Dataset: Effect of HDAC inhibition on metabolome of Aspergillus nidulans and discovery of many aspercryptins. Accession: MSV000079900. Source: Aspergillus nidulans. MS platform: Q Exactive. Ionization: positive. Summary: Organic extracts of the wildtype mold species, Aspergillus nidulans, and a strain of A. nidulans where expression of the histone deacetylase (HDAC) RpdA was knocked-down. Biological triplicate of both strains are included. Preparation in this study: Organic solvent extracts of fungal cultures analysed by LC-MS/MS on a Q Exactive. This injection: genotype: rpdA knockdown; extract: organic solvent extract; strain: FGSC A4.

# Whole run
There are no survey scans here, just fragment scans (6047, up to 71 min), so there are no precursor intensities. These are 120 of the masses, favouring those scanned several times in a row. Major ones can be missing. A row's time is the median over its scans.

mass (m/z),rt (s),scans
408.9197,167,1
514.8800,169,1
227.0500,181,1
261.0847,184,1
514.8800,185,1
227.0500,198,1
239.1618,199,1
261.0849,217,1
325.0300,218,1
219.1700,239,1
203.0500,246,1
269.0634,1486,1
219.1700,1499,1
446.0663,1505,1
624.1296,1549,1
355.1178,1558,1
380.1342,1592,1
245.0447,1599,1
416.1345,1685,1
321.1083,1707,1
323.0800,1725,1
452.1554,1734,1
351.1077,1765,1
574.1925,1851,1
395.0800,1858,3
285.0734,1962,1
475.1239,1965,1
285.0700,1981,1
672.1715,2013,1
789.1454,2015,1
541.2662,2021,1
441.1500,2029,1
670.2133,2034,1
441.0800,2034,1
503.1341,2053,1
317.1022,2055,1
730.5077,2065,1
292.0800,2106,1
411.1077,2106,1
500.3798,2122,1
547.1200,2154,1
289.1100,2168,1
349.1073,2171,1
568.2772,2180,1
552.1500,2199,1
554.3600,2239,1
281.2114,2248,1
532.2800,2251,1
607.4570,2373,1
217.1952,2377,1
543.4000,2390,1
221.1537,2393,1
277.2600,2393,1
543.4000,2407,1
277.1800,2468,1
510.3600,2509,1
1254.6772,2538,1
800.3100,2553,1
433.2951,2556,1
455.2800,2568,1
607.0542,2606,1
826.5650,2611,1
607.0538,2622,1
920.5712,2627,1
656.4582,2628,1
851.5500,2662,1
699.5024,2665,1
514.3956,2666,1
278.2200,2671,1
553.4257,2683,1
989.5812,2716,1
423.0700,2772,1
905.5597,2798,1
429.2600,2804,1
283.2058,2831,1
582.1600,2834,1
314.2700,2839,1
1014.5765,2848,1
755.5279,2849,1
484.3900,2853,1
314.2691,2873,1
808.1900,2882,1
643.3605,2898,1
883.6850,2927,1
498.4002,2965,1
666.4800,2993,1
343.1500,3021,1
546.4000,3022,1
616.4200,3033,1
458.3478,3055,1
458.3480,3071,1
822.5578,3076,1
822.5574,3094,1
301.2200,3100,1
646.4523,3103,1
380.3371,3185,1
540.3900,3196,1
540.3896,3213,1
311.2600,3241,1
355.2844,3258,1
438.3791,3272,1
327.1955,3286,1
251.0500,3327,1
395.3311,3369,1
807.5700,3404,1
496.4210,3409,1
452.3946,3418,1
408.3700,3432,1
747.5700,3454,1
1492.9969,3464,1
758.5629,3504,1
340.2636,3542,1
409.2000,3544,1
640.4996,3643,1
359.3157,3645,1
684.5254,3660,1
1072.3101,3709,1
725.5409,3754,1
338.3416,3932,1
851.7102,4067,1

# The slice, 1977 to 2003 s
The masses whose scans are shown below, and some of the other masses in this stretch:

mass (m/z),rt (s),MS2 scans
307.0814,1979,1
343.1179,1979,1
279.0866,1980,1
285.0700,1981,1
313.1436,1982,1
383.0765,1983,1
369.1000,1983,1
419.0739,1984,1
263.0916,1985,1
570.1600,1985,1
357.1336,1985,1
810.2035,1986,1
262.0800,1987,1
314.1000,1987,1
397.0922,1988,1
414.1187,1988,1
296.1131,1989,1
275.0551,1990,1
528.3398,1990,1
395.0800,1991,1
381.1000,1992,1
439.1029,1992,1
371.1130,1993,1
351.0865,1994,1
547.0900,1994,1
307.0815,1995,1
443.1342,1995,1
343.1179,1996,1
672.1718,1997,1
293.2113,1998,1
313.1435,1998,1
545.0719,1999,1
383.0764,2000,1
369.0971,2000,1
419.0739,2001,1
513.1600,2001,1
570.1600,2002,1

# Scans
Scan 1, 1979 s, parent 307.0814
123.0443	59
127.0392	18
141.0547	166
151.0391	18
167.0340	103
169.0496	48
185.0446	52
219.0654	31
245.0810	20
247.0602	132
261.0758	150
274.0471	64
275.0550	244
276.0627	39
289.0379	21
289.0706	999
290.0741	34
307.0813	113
Assigned ions: 289.0706 C15H13O6+, 275.0550 C14H11O6+. Ion C15H15O7+, likely [M+H]+ of C15H14O7; structure open. (p = 0.88)

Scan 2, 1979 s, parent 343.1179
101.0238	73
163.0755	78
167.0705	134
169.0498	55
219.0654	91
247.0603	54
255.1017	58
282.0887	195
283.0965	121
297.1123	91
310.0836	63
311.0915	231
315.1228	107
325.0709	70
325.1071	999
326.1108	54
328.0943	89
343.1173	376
Fragment formulas: 325.1071 C19H17O5+, 311.0915 C18H15O5+. The ion is C19H19O6+. (p = 1.00)

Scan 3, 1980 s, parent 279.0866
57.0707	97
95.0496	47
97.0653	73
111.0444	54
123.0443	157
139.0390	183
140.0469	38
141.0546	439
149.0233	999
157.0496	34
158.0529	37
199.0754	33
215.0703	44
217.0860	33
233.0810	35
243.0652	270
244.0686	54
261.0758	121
Assigned ions: 243.0652 C14H11O4+, 149.0233 C8H5O3+, 141.0546 C7H9O3+, 139.0390 C7H7O3+. The ion is C14H15O6+. (p = 1.00)

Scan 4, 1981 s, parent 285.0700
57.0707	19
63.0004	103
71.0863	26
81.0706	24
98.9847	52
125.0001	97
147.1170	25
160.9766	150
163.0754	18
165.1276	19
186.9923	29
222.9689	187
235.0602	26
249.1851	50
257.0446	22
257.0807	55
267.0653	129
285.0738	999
Low-mass fragments fit 81.0706 C6H9+, 71.0863 C5H11+.

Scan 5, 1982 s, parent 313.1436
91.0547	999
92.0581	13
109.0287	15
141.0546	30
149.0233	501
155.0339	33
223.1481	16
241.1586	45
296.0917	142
Fragment formulas: 149.0233 C8H5O3+, 91.0547 C7H7+. The ion is C19H21O4+. (p = 1.00) Class: Benzene and substituted derivatives.

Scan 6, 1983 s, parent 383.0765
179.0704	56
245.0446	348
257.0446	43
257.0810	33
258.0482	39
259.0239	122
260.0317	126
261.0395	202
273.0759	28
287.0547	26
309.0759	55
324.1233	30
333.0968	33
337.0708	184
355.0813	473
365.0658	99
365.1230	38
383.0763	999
Fragment formulas: 365.0658 C20H13O7+, 355.0813 C19H15O7+, 337.0708 C19H13O6+, 261.0395 C13H9O6+, 259.0239 C13H7O6+, 245.0446 C13H9O5+. The ion is C20H15O8+. (p = 1.00)

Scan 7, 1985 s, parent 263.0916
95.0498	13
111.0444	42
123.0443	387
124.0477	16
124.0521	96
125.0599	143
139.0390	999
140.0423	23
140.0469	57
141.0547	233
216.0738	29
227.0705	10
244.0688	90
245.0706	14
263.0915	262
Fragment formulas: 141.0547 C7H9O3+, 139.0390 C7H7O3+, 125.0599 C7H9O2+, 123.0443 C7H7O2+. The ion is C14H15O5+. (p = 1.00) Class: Benzene and substituted derivatives.

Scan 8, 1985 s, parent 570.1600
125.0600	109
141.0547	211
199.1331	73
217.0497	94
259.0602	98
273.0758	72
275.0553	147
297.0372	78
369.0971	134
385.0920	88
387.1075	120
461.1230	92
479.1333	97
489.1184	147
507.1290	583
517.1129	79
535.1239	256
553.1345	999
Assigned ions: 553.1345 C28H25O12+, 535.1239 C28H23O11+, 507.1290 C27H23O10+, 141.0547 C7H9O3+. Ion C28H28NO12+, likely [M+NH4]+ of C28H24O12; structure open. (p = 0.98)

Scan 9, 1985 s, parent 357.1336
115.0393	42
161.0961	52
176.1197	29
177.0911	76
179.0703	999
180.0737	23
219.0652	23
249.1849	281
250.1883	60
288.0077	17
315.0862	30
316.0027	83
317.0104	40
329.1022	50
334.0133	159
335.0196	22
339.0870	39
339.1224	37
Fragment formulas: 329.1022 C18H17O6+, 179.0703 C10H11O3+, 177.0911 C11H13O2+, 161.0961 C11H13O+, 115.0393 C5H7O3+. The ion is C20H21O6+. (p = 0.95)

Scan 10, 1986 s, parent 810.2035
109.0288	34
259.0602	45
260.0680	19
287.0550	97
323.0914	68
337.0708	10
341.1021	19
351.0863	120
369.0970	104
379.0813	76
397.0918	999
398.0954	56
Ion C42H36NO16+, likely [2M+NH4]+ of C21H16O8; structure open. Another ion of the same compound would help confirm this. (p = 0.89)

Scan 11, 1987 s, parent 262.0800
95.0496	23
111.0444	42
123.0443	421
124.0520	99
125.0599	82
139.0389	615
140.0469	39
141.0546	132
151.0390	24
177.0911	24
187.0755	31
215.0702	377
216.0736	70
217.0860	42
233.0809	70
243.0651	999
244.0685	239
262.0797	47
Low-mass fragments fit 125.0599 C7H9O2+, 123.0443 C7H7O2+.

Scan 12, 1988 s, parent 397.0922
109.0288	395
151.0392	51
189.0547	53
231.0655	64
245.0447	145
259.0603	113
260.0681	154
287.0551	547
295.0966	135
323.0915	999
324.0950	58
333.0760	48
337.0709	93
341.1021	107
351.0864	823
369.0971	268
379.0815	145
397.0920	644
Fragments: 369.0971 C20H17O7+, 351.0864 C20H15O6+, 323.0915 C19H15O5+, 287.0551 C15H11O6+, 245.0447 C13H9O5+, 109.0288 C6H5O2+. The ion is C21H17O8+. (p = 0.99)

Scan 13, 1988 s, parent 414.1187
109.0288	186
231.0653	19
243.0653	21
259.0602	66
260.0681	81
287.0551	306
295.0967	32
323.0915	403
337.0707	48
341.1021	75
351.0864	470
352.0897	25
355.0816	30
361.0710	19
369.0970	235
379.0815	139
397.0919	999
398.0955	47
Ion C21H20NO8+, likely [M+NH4]+ of C21H16O8; structure open. (p = 0.95).
Chance of each structure for C21H16O8 [M+NH4]+: CC1=CC(=O)C2(O)C(=O)C3=C(O)C(=O)C4=C(Oc5cc(C)cc(O)c5O4)C3(C)C12: 0.23 | CC1=CC(=O)C2(O)C(=O)C3=C(O)C(=O)C4=C(Oc5c(O)cc(C)cc5O4)C3(C)C12: 0.16 | not listed: 0.61

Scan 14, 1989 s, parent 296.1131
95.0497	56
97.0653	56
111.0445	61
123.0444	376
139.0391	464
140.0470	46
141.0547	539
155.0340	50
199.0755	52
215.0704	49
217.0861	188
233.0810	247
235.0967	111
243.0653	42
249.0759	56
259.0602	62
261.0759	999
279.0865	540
Ion C14H18NO6+, likely [M+NH4]+ of C14H14O6; structure open. (p = 0.99)

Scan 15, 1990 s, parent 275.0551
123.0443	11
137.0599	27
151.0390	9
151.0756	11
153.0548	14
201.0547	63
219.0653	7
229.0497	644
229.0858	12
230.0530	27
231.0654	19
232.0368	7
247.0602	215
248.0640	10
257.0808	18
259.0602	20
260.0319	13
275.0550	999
Fragments: 247.0602 C13H11O5+, 229.0497 C13H9O4+, 201.0547 C12H9O3+. The ion is C14H11O6+. (p = 1.00)

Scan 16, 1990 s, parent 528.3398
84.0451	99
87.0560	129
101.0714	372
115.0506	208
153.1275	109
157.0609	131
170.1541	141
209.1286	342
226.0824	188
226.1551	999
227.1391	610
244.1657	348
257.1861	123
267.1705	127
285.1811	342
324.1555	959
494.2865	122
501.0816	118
Low-mass fragments fit 157.0609 C6H9N2O3+, 153.1275 C10H17O+, 115.0506 C4H7N2O2+, 101.0714 C4H9N2O+, 87.0560 C3H7N2O+.

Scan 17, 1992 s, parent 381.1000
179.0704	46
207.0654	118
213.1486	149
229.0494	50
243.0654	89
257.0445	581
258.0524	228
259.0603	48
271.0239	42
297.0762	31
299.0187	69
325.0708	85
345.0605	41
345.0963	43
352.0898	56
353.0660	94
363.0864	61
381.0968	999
Ranked ion formulas (unconfirmed): C18H21O7S+ 0.36.

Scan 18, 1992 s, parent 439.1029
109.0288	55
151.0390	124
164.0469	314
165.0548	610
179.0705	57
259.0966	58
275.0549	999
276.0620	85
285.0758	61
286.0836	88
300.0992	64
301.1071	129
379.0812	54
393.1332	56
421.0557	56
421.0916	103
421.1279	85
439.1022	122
The ion is C23H19O9+. (p = 0.96)

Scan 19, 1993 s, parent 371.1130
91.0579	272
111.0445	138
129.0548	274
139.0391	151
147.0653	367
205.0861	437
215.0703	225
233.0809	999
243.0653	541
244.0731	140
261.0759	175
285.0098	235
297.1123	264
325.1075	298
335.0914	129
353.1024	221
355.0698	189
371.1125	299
Fragments: 243.0653 C14H11O4+, 233.0809 C13H13O4+. Ion C20H19O7+, likely [M+H]+ of C20H18O7; structure open. (p = 0.85)

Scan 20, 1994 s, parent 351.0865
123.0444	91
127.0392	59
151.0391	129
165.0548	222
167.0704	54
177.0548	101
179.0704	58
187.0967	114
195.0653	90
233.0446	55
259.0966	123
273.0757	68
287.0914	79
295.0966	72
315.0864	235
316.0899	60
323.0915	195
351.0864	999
Mass differences fit CO to 323.0915. Fragment formulas: 323.0915 C19H15O5+, 165.0548 C9H9O3+, 151.0391 C8H7O3+. The ion is C20H15O6+.

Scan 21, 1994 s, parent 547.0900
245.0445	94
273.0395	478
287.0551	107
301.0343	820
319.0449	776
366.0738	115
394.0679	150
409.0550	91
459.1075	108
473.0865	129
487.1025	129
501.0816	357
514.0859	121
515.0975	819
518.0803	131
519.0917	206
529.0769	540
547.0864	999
Ion C28H19O12+, likely [M+H]+ of C28H18O12; structure open. (p = 0.90)

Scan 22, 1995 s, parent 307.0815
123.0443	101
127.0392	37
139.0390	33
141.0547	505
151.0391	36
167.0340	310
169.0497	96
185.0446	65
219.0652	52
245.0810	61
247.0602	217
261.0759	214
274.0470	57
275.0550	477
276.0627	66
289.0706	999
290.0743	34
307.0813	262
Assigned product ions: 289.0706 C15H13O6+, 275.0550 C14H11O6+, 141.0547 C7H9O3+. Ion C15H15O7+, likely [M+H]+ of C15H14O7; structure open. (p = 0.88)

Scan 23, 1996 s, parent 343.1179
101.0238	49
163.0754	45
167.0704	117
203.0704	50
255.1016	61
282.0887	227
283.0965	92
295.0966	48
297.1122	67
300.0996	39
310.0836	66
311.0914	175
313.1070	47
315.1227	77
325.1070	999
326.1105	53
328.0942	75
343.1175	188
Fragment formulas: 325.1070 C19H17O5+, 311.0914 C18H15O5+, 283.0965 C17H15O4+, 167.0704 C9H11O3+. Ion C19H19O6+, likely [M+H]+ of C19H18O6; structure open. (p = 0.87)

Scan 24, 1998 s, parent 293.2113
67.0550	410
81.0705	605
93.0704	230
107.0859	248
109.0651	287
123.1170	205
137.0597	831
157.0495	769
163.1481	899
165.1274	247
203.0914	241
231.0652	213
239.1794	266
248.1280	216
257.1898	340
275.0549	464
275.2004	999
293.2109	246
Mass differences fit H2O to 275.2004, 2 H2O to 257.1898, 3 H2O to 239.1794. Assigned product ions: 239.1794 C18H23+, 163.1481 C12H19+, 137.0597 C8H9O2+, 109.0651 C7H9O+, 81.0705 C6H9+, 67.0550 C5H7+. The ion is C18H29O3+. (p = 1.00)

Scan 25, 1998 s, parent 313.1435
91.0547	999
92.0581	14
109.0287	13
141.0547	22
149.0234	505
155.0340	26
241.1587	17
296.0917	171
Assigned product ions: 149.0234 C8H5O3+, 91.0547 C7H7+. The ion is C19H21O4+. (p = 1.00) Class: Benzene and substituted derivatives.

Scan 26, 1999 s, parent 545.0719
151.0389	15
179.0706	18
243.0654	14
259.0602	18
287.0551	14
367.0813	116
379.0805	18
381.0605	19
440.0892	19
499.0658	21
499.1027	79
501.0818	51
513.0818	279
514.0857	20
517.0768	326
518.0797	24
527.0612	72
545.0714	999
Peaks explained: 527.0612 C28H15O11+, 517.0768 C27H17O11+, 501.0818 C27H17O10+, 499.0658 C27H15O10+. Precursor ion composition C28H17O12+; no structure assigned.

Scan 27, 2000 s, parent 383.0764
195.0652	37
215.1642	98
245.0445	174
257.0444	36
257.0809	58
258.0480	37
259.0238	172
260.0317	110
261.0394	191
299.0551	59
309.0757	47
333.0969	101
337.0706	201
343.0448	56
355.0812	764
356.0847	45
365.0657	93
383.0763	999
Fragment formulas: 355.0812 C19H15O7+, 337.0706 C19H13O6+, 261.0394 C13H9O6+. Ion C20H15O8+, likely [M+H]+ of C20H14O8; structure open. (p = 0.85)

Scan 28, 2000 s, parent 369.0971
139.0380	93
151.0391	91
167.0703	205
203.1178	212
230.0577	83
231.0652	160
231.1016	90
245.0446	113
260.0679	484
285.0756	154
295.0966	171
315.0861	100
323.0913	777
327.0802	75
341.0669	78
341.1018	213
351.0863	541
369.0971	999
Assigned product ions: 351.0863 C20H15O6+, 323.0913 C19H15O5+, 295.0966 C18H15O4+, 245.0446 C13H9O5+, 231.0652 C13H11O4+, 167.0703 C9H11O3+. Ion C20H17O7+, likely [M+H]+ of C20H16O7; structure open. (p = 0.99)

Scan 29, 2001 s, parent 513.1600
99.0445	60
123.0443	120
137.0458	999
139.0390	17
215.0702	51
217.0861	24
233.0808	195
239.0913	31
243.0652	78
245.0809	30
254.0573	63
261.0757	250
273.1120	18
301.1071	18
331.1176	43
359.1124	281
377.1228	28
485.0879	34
Low-mass fragments fit 137.0458 C5H5N4O+, 123.0443 C7H7O2+, 99.0445 C5H7O2+.

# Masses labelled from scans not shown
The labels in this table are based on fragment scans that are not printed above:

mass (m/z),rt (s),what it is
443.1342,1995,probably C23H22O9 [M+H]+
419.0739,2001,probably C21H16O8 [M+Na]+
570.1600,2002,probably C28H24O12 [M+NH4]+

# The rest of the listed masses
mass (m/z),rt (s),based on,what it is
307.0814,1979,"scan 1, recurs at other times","probably C15H14O7 [M+H]+ (perhaps background, or a peak's tail)"
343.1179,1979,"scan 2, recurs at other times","C19H19O6+ (perhaps background, or a peak's tail)"
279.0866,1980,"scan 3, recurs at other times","C14H15O6+ (perhaps background, or a peak's tail)"
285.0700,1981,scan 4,not assigned
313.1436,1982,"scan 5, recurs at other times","C19H21O4+ (perhaps background, or a peak's tail)"
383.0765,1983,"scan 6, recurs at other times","C20H15O8+ (perhaps background, or a peak's tail)"
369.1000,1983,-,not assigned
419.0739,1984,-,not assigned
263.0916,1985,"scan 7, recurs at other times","C14H15O5+ (perhaps background, or a peak's tail)"
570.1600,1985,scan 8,probably C28H24O12 [M+NH4]+
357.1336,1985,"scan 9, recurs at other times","C20H21O6+ (perhaps background, or a peak's tail)"
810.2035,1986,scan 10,probably C21H16O8 [2M+NH4]+
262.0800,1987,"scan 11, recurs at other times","not assigned (perhaps background, or a peak's tail)"
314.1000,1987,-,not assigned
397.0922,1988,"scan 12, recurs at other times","C21H17O8+ (perhaps background, or a peak's tail)"
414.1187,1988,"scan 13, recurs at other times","probably C21H16O8 [M+NH4]+ (perhaps background, or a peak's tail)"
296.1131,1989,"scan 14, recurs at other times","probably C14H14O6 [M+NH4]+ (perhaps background, or a peak's tail)"
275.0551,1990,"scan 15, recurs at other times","C14H11O6+ (perhaps background, or a peak's tail)"
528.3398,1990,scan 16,not assigned
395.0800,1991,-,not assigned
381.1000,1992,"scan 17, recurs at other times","not assigned (perhaps background, or a peak's tail)"
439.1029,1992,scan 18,C23H19O9+
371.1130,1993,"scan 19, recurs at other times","probably C20H18O7 [M+H]+ (perhaps background, or a peak's tail)"
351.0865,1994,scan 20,probably C20H15O6+
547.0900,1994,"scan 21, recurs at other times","probably C28H18O12 [M+H]+ (perhaps background, or a peak's tail)"
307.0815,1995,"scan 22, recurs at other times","probably C15H14O7 [M+H]+ (perhaps background, or a peak's tail)"
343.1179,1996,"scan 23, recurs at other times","probably C19H18O6 [M+H]+ (perhaps background, or a peak's tail)"
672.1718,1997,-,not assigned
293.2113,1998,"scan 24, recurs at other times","C18H29O3+ (perhaps background, or a peak's tail)"
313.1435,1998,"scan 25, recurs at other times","C19H21O4+ (perhaps background, or a peak's tail)"
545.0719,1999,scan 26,C28H17O12+
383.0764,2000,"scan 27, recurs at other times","probably C20H14O8 [M+H]+ (perhaps background, or a peak's tail)"
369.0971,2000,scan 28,probably C20H16O7 [M+H]+
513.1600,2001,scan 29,not assigned